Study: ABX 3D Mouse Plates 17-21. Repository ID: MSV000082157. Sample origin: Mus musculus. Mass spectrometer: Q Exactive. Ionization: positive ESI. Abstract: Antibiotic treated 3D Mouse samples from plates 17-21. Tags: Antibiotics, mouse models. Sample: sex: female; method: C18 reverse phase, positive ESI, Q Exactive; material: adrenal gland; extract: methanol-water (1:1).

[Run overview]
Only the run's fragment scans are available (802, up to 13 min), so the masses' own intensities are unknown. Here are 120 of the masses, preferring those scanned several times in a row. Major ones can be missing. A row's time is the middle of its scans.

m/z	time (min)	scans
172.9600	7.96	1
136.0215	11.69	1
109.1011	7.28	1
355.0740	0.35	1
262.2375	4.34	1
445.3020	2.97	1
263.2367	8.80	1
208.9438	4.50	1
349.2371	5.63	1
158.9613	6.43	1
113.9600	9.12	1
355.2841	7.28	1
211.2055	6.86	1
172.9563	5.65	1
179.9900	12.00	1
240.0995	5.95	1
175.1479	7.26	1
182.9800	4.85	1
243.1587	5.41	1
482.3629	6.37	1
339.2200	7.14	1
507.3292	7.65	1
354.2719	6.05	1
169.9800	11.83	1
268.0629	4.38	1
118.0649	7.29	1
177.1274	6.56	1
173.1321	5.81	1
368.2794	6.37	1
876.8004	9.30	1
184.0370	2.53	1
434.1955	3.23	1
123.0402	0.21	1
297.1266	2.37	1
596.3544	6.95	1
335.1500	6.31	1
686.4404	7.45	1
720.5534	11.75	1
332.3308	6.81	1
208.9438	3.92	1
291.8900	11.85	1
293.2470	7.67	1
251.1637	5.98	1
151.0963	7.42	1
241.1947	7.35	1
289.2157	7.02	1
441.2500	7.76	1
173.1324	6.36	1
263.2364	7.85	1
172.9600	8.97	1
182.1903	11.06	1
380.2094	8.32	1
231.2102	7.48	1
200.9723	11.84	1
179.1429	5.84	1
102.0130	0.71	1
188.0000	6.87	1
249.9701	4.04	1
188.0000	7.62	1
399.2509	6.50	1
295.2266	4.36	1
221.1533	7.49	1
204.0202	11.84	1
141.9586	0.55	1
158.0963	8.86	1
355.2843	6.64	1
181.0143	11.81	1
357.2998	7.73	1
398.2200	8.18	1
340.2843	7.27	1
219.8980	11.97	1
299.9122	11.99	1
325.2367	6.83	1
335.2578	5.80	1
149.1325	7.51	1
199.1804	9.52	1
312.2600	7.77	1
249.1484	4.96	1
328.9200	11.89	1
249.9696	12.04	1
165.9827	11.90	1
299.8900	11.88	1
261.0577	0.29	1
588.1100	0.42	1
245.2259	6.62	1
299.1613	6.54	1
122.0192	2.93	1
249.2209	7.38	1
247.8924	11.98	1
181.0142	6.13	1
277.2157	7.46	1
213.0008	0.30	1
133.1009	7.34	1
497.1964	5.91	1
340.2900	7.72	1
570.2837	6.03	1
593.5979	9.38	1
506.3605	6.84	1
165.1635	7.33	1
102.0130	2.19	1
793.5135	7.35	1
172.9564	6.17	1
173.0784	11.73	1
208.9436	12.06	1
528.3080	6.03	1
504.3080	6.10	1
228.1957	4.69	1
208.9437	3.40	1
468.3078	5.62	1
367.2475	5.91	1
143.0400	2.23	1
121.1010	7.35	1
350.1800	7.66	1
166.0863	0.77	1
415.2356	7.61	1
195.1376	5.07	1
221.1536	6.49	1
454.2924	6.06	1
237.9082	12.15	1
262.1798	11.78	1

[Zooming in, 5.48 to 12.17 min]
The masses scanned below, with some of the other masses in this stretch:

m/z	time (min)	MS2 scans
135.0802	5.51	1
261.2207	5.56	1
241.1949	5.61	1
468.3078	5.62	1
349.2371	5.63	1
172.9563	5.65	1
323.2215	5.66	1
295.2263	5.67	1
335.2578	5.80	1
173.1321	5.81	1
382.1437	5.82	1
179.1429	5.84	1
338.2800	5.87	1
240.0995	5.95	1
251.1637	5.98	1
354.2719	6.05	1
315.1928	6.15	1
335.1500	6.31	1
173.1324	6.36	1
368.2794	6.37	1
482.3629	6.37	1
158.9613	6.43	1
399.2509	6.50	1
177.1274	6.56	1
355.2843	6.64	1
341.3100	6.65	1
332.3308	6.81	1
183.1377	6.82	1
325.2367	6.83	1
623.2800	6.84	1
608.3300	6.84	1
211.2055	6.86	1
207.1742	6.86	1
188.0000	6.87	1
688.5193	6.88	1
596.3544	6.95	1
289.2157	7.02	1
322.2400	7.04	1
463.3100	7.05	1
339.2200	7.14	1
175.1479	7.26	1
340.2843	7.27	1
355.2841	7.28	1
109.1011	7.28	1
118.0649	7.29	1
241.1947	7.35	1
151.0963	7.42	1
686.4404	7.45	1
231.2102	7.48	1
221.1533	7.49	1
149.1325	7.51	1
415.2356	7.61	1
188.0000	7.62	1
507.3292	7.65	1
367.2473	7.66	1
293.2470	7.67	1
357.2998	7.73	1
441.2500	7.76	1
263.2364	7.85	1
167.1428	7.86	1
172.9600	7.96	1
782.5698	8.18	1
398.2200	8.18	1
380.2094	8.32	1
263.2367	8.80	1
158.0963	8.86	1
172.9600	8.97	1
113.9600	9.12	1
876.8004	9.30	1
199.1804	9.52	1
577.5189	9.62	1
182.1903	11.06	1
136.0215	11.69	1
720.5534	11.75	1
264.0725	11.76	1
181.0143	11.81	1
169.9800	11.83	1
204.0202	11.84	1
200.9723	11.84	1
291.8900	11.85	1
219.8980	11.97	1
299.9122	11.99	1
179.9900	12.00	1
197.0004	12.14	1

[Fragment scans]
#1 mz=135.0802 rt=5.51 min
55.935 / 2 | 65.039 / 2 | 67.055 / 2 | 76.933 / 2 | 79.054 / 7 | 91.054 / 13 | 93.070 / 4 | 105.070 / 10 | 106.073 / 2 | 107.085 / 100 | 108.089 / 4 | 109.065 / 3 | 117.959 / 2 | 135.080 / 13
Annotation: C9H11O+; most likely C9H10O as [M+H]+. No structure assigned. Class: Benzene and substituted derivatives.
Peak assignments:
- 135.080 C9H11O+ (precursor)
- 107.085 C8H11+ loss of CO
- 105.070 C8H9+ loss of CH2O
- 93.070 C7H9+ loss of C2H2O
- 91.054 C7H7+ loss of C2H4O
- 79.054 C6H7+ loss of C3H4O
Ranked candidates for C9H10O [M+H]+:
- 3,4-Dimethylbenzaldehyde, Cc1ccc(C=O)cc1C: 15%
- 2,4-Dimethylbenzaldehyde, Cc1ccc(C=O)c(C)c1: 7%
- 3,5-Dimethylbenzaldehyde, Cc1cc(C)cc(C=O)c1: 4%
- none of these: 74%

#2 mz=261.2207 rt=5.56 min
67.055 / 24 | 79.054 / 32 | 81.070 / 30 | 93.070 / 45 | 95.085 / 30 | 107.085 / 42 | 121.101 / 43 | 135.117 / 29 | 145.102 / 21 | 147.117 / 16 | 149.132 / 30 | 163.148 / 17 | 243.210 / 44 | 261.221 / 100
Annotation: The ion is C18H29O+.
Peak assignments:
- 261.221 C18H29O+ (precursor)
- 243.210 C18H27+ loss of H2O
- 163.148 C12H19+ loss of C6H10O
- 149.132 C11H17+
- 147.117 C11H15+
- 145.102 C11H13+
- 135.117 C10H15+
- 121.101 C9H13+
- 107.085 C8H11+
- 95.085 C7H11+
- 93.070 C7H9+
- 81.070 C6H9+
- 79.054 C6H7+
- 67.055 C5H7+

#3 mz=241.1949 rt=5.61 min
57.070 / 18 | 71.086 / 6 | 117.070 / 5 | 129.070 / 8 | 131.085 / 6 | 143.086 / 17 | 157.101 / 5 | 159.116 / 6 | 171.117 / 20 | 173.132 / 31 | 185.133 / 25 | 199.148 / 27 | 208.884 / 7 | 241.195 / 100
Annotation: The ion is C18H25+.
Peak assignments:
- 241.195 C18H25+ (precursor)
- 199.148 C15H19+ loss of C3H6
- 185.133 C14H17+ loss of C4H8
- 173.132 C13H17+ loss of C5H8
- 171.117 C13H15+ loss of C5H10
- 159.116 C12H15+ loss of C6H10
- 157.101 C12H13+ loss of C6H12
- 143.086 C11H11+ loss of C7H14
- 131.085 C10H11+
- 129.070 C10H9+
- 117.070 C9H9+
- 71.086 C5H11+
- 57.070 C4H9+

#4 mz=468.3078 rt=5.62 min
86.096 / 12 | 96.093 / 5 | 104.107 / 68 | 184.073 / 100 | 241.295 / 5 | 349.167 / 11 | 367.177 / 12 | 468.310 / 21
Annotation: [M+H]+ of LPC 14:0, C22H46NO7P (rule-based lipid annotation).
Peak assignments:
- 468.310 C22H47NO7P+ (precursor)
- 184.073 C5H15NO4P+
- 104.107 C5H14NO+
- 86.096 C5H12N+

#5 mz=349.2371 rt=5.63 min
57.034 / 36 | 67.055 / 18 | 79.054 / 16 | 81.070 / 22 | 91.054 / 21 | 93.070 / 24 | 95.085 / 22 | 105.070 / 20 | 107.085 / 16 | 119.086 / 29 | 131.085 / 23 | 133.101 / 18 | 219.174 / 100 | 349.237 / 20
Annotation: The ion is C21H33O4+.
Peak assignments:
- 349.237 C21H33O4+ (precursor)
- 219.174 C15H23O+
- 133.101 C10H13+
- 131.085 C10H11+
- 119.086 C9H11+
- 107.085 C8H11+
- 105.070 C8H9+
- 95.085 C7H11+
- 93.070 C7H9+
- 91.054 C7H7+
- 81.070 C6H9+
- 79.054 C6H7+
- 67.055 C5H7+
- 57.034 C3H5O+

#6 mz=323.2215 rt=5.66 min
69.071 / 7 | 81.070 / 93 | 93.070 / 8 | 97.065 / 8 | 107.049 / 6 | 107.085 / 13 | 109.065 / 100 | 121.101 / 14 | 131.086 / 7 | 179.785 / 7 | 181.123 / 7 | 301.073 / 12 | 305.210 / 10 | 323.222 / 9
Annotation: The ion is C19H31O4+.
Peak assignments:
- 323.222 C19H31O4+ (precursor)
- 305.210 C19H29O3+ loss of H2O
- 181.123 C11H17O2+
- 131.086 C10H11+
- 121.101 C9H13+
- 109.065 C7H9O+
- 107.085 C8H11+
- 107.049 C7H7O+
- 97.065 C6H9O+
- 93.070 C7H9+
- 81.070 C6H9+
- 69.071 C5H9+

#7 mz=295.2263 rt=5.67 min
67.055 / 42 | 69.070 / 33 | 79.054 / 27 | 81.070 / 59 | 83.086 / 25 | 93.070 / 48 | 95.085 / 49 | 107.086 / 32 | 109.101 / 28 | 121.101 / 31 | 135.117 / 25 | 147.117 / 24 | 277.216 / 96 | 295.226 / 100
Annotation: The ion is C18H31O3+.
Peak assignments:
- 295.226 C18H31O3+ (precursor)
- 277.216 C18H29O2+ loss of H2O
- 147.117 C11H15+
- 135.117 C10H15+
- 121.101 C9H13+
- 109.101 C8H13+
- 107.086 C8H11+
- 95.085 C7H11+
- 93.070 C7H9+
- 83.086 C6H11+
- 81.070 C6H9+
- 79.054 C6H7+
- 69.070 C5H9+
- 67.055 C5H7+

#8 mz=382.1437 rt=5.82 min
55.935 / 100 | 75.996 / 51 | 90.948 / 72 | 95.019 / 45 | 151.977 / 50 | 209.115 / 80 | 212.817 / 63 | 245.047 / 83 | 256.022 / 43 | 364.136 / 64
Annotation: Ion formula probably C25H20NO3+.

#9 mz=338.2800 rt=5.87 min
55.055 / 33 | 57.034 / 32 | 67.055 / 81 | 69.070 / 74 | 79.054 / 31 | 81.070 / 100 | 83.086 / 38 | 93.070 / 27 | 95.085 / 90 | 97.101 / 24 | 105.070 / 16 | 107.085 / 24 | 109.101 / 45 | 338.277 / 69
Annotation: By mass alone: 109.101 C8H13+, 107.085 C8H11+, 105.070 C8H9+, 97.101 C7H13+, 95.085 C7H11+, 93.070 C7H9+, 83.086 C6H11+, 81.070 C6H9+, 79.054 C6H7+, 69.070 C5H9+, 67.055 C5H7+, 57.034 C3H5O+, 55.055 C4H7+. Formula: undetermined. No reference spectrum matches.

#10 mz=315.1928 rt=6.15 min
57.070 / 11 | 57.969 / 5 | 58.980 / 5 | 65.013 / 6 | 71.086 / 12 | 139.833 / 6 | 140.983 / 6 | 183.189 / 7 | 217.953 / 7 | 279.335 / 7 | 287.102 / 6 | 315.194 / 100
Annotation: Ion formula probably C18H28NaO3+. A better scan would help confirm this.

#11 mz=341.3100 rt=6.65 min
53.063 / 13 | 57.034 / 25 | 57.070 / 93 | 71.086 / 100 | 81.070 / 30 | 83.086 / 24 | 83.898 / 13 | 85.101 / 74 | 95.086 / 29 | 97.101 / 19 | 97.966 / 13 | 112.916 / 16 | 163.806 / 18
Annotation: By mass alone: 97.101 C7H13+, 95.086 C7H11+, 85.101 C6H13+, 83.086 C6H11+, 81.070 C6H9+, 71.086 C5H11+, 57.070 C4H9+, 57.034 C3H5O+. Formula: undetermined. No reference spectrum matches.

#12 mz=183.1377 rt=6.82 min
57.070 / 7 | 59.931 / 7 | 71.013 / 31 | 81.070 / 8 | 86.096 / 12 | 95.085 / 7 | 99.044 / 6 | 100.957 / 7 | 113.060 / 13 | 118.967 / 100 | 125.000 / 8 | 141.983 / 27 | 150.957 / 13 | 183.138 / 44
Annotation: By mass alone: 113.060 C6H9O2+, 99.044 C5H7O2+, 95.085 C7H11+, 81.070 C6H9+, 71.013 C3H3O2+, 57.070 C4H9+. Formula: undetermined. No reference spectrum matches.

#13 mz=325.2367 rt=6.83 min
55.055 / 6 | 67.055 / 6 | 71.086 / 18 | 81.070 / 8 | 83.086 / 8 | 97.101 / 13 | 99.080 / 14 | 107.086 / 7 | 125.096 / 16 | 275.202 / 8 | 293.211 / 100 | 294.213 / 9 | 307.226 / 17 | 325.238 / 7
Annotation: A weak lead: FA 18:3;O2 methyl ester, C19H32O4, [M+H]+.
Peak assignments:
- 325.238 C19H33O4+ (precursor)
- 307.226 C19H31O3+ loss of H2O
- 293.211 C18H29O3+ loss of CH4O
- 125.096 C8H13O+
- 107.086 C8H11+
- 99.080 C6H11O+
- 97.101 C7H13+
- 83.086 C6H11+
- 81.070 C6H9+
- 71.086 C5H11+
- 67.055 C5H7+
- 55.055 C4H7+

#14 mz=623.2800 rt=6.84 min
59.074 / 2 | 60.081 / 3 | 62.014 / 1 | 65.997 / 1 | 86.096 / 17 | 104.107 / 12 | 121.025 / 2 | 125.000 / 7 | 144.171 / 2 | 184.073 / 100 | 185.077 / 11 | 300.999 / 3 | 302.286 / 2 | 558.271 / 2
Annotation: By mass alone: 104.107 C5H14NO+, 86.096 C5H12N+. Formula: undetermined. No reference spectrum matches.

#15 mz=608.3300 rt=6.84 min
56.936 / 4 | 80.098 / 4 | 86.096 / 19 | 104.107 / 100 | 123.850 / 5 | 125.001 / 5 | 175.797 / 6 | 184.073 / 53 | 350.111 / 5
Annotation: By mass alone: 104.107 C5H14NO+, 86.096 C5H12N+. Possible markers: 104.107 (choline). Candidate ion formulas, none certain: C32H47N3NaO7+, score 0.10. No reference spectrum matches.

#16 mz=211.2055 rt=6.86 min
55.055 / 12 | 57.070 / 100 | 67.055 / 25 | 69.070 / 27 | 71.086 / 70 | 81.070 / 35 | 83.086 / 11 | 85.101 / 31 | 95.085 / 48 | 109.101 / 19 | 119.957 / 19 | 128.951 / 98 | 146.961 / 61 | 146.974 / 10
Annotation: Likely Myristic acid, CCCCCCCCCCCCCC(=O)O or a close isomer (C14H28O2, [M+H-H2O]+). Class: Fatty Acyls.
Peak assignments:
- 109.101 C8H13+
- 95.085 C7H11+
- 85.101 C6H13+
- 83.086 C6H11+
- 81.070 C6H9+
- 71.086 C5H11+
- 69.070 C5H9+
- 67.055 C5H7+
- 57.070 C4H9+
- 55.055 C4H7+

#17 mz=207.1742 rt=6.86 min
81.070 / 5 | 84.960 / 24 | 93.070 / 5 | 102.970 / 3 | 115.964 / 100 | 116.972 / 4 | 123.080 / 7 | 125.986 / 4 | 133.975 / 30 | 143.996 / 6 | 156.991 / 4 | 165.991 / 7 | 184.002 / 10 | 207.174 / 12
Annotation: The ion is C14H23O+. A better scan would help confirm this. Much of the strong signal is not assigned to this ion.

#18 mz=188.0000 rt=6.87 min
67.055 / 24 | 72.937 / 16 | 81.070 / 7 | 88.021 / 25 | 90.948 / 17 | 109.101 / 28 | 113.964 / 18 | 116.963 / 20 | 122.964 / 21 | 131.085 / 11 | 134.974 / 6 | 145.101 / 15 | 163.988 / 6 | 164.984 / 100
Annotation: Probably not a sample metabolite as such: iron adduct ion, FeC5H10NO3+.

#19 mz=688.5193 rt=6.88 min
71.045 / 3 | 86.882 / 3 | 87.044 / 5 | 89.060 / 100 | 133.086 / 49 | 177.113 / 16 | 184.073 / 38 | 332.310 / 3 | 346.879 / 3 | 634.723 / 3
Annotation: By mass alone: 133.086 C6H13O3+, 89.060 C4H9O2+. Possible markers: 133.086 (polyethylene glycol unit), 89.060 (polyethylene glycol unit). Formula: undetermined. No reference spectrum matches.

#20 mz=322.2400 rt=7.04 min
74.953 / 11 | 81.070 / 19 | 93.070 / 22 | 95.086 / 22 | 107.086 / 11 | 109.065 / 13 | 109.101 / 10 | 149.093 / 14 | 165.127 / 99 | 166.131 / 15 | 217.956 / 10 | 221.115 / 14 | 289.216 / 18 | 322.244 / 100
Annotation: By mass alone: 109.101 C8H13+, 109.065 C7H9O+, 107.086 C8H11+, 95.086 C7H11+, 93.070 C7H9+, 81.070 C6H9+. Formula: undetermined. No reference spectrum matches.

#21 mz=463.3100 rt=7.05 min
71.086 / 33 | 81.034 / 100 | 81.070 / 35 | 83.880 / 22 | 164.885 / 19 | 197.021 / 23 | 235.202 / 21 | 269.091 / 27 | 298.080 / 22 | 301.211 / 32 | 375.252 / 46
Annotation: By mass alone: 81.070 C6H9+, 81.034 C5H5O+, 71.086 C5H11+. Formula: undetermined. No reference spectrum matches.

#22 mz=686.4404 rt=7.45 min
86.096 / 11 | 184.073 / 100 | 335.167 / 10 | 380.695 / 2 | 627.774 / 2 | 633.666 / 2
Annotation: By mass alone: 86.096 C5H12N+. Candidate ion formulas, none certain: C43H60NO6+, score 0.22. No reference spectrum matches.

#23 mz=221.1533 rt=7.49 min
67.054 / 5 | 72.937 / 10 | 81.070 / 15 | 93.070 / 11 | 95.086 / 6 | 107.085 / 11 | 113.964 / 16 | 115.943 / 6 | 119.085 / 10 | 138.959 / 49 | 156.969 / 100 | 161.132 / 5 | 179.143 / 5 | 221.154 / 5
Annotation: The ion is C14H21O2+. Much of the strong signal is not assigned to this ion.

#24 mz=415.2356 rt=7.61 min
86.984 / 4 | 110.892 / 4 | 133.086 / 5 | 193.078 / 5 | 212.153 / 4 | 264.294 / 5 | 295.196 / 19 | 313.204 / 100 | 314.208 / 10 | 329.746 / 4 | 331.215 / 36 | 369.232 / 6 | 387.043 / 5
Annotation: By mass alone: 133.086 C6H13O3+. Candidate ion formulas, none certain: C18H41O6P2+, score 0.12. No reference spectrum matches.

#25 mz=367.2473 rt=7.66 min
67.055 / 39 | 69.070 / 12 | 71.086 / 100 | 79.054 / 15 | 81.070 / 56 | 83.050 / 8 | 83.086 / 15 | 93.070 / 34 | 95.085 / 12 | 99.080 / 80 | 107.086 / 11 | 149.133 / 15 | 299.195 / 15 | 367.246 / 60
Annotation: Ion formula probably C21H35O5+.
Peak assignments:
- 367.246 C21H35O5+ (precursor)
- 149.133 C11H17+
- 107.086 C8H11+
- 99.080 C6H11O+
- 95.085 C7H11+
- 93.070 C7H9+
- 83.086 C6H11+
- 83.050 C5H7O+
- 81.070 C6H9+
- 79.054 C6H7+
- 71.086 C5H11+
- 69.070 C5H9+
- 67.055 C5H7+

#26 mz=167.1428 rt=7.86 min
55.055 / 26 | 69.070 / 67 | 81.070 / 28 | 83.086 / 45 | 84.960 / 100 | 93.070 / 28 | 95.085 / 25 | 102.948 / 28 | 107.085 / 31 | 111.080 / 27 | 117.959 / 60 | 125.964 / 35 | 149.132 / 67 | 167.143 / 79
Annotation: The ion is C11H19O+.
Peak assignments:
- 167.143 C11H19O+ (precursor)
- 149.132 C11H17+ loss of H2O
- 111.080 C7H11O+ loss of C4H8
- 107.085 C8H11+ loss of C3H8O
- 95.085 C7H11+ loss of C4H8O
- 93.070 C7H9+ loss of C4H10O
- 83.086 C6H11+ loss of C5H8O
- 81.070 C6H9+ loss of C5H10O
- 69.070 C5H9+ loss of C6H10O
- 55.055 C4H7+

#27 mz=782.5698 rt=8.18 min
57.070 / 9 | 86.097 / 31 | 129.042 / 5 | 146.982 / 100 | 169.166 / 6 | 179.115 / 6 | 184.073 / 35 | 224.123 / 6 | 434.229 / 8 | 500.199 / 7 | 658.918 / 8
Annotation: Probably PC 34:1, C42H82NO8P, as [M+Na]+.
Peak assignments:
- 146.982 C2H5NaO4P+
- 86.097 C5H12N+
- 57.070 C4H9+

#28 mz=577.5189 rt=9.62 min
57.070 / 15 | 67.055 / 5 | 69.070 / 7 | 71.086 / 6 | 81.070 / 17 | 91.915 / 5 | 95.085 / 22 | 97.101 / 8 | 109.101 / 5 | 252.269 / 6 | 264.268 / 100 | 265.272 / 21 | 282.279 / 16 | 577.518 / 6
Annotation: Ion formula probably C37H69O4+. Much of the strong signal is not assigned to this ion.

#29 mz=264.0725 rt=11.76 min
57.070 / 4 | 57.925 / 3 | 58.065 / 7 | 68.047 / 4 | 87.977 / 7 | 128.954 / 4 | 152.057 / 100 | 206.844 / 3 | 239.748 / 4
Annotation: By mass alone: 58.065 C3H8N+. Formula: undetermined. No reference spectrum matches.

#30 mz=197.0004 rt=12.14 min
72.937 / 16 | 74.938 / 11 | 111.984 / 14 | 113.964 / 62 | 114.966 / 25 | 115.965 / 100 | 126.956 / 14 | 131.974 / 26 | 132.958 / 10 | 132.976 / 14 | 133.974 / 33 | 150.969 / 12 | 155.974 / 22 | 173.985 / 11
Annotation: Likely inorganic or metal-containing ion.

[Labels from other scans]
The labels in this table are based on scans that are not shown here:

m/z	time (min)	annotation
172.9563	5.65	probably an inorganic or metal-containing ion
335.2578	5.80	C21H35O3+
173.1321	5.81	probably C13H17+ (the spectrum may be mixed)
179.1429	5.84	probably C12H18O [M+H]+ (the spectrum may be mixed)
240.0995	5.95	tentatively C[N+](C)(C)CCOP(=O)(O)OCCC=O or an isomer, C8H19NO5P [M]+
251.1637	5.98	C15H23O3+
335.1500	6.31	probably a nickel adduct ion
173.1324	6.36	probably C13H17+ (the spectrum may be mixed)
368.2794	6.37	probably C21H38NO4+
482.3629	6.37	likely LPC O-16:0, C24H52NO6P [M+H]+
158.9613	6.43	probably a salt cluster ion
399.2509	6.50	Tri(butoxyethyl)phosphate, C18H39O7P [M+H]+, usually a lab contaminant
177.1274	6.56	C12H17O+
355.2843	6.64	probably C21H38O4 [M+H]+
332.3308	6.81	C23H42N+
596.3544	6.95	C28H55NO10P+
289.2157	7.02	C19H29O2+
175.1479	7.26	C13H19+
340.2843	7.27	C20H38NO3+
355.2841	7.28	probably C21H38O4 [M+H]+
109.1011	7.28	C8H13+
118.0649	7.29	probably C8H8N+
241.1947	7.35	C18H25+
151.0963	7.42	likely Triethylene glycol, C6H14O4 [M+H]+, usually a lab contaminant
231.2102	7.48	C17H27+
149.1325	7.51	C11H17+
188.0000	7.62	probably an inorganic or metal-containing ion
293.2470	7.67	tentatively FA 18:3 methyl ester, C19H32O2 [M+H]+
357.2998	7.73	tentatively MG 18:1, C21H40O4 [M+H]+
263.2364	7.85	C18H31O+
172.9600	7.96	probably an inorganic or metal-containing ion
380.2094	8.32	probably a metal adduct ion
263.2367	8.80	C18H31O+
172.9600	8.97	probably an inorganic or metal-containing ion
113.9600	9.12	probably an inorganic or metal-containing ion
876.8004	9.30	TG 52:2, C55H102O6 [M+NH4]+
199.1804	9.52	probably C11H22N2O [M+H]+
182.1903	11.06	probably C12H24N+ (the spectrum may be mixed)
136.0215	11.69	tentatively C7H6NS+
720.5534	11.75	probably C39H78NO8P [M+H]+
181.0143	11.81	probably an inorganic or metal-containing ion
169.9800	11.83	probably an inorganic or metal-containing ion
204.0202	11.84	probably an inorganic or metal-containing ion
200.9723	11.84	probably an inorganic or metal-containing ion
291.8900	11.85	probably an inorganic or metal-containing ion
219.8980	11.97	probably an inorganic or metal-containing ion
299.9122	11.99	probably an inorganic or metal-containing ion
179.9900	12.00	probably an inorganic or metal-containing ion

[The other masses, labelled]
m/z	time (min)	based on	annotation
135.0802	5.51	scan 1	probably C9H10O [M+H]+
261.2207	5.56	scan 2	C18H29O+
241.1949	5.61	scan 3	C18H25+
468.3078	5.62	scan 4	LPC 14:0, C22H46NO7P [M+H]+
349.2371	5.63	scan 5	C21H33O4+
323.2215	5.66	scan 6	C19H31O4+
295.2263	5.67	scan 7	C18H31O3+
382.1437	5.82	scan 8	tentatively C25H20NO3+
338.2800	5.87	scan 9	unassigned
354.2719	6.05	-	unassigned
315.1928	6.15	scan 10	tentatively C18H28NaO3+
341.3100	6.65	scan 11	unassigned
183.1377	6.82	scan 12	unassigned
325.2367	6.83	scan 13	tentatively FA 18:3;O2 methyl ester, C19H32O4 [M+H]+
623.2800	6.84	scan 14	unassigned
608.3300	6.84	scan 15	unassigned
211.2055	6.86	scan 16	likely Myristic acid or an isomer, C14H28O2 [M+H-H2O]+
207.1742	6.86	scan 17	probably C14H23O+ (the spectrum may be mixed)
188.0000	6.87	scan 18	probably an iron adduct ion
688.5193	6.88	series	likely an ethoxylated polymer, one of a series 44.026 Da apart in neutral mass
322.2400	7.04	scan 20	unassigned
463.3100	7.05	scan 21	unassigned
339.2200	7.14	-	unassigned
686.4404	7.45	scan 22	unassigned
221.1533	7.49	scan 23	probably C14H21O2+ (the spectrum may be mixed)
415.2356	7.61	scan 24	unassigned
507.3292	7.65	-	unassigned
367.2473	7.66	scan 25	tentatively C21H35O5+
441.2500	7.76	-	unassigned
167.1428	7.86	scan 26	C11H19O+
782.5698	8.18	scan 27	likely PC 34:1, C42H82NO8P [M+Na]+
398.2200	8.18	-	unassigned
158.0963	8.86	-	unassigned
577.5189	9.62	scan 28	tentatively C37H69O4+ (the spectrum may be mixed)
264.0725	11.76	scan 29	unassigned
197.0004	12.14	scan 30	probably an inorganic or metal-containing ion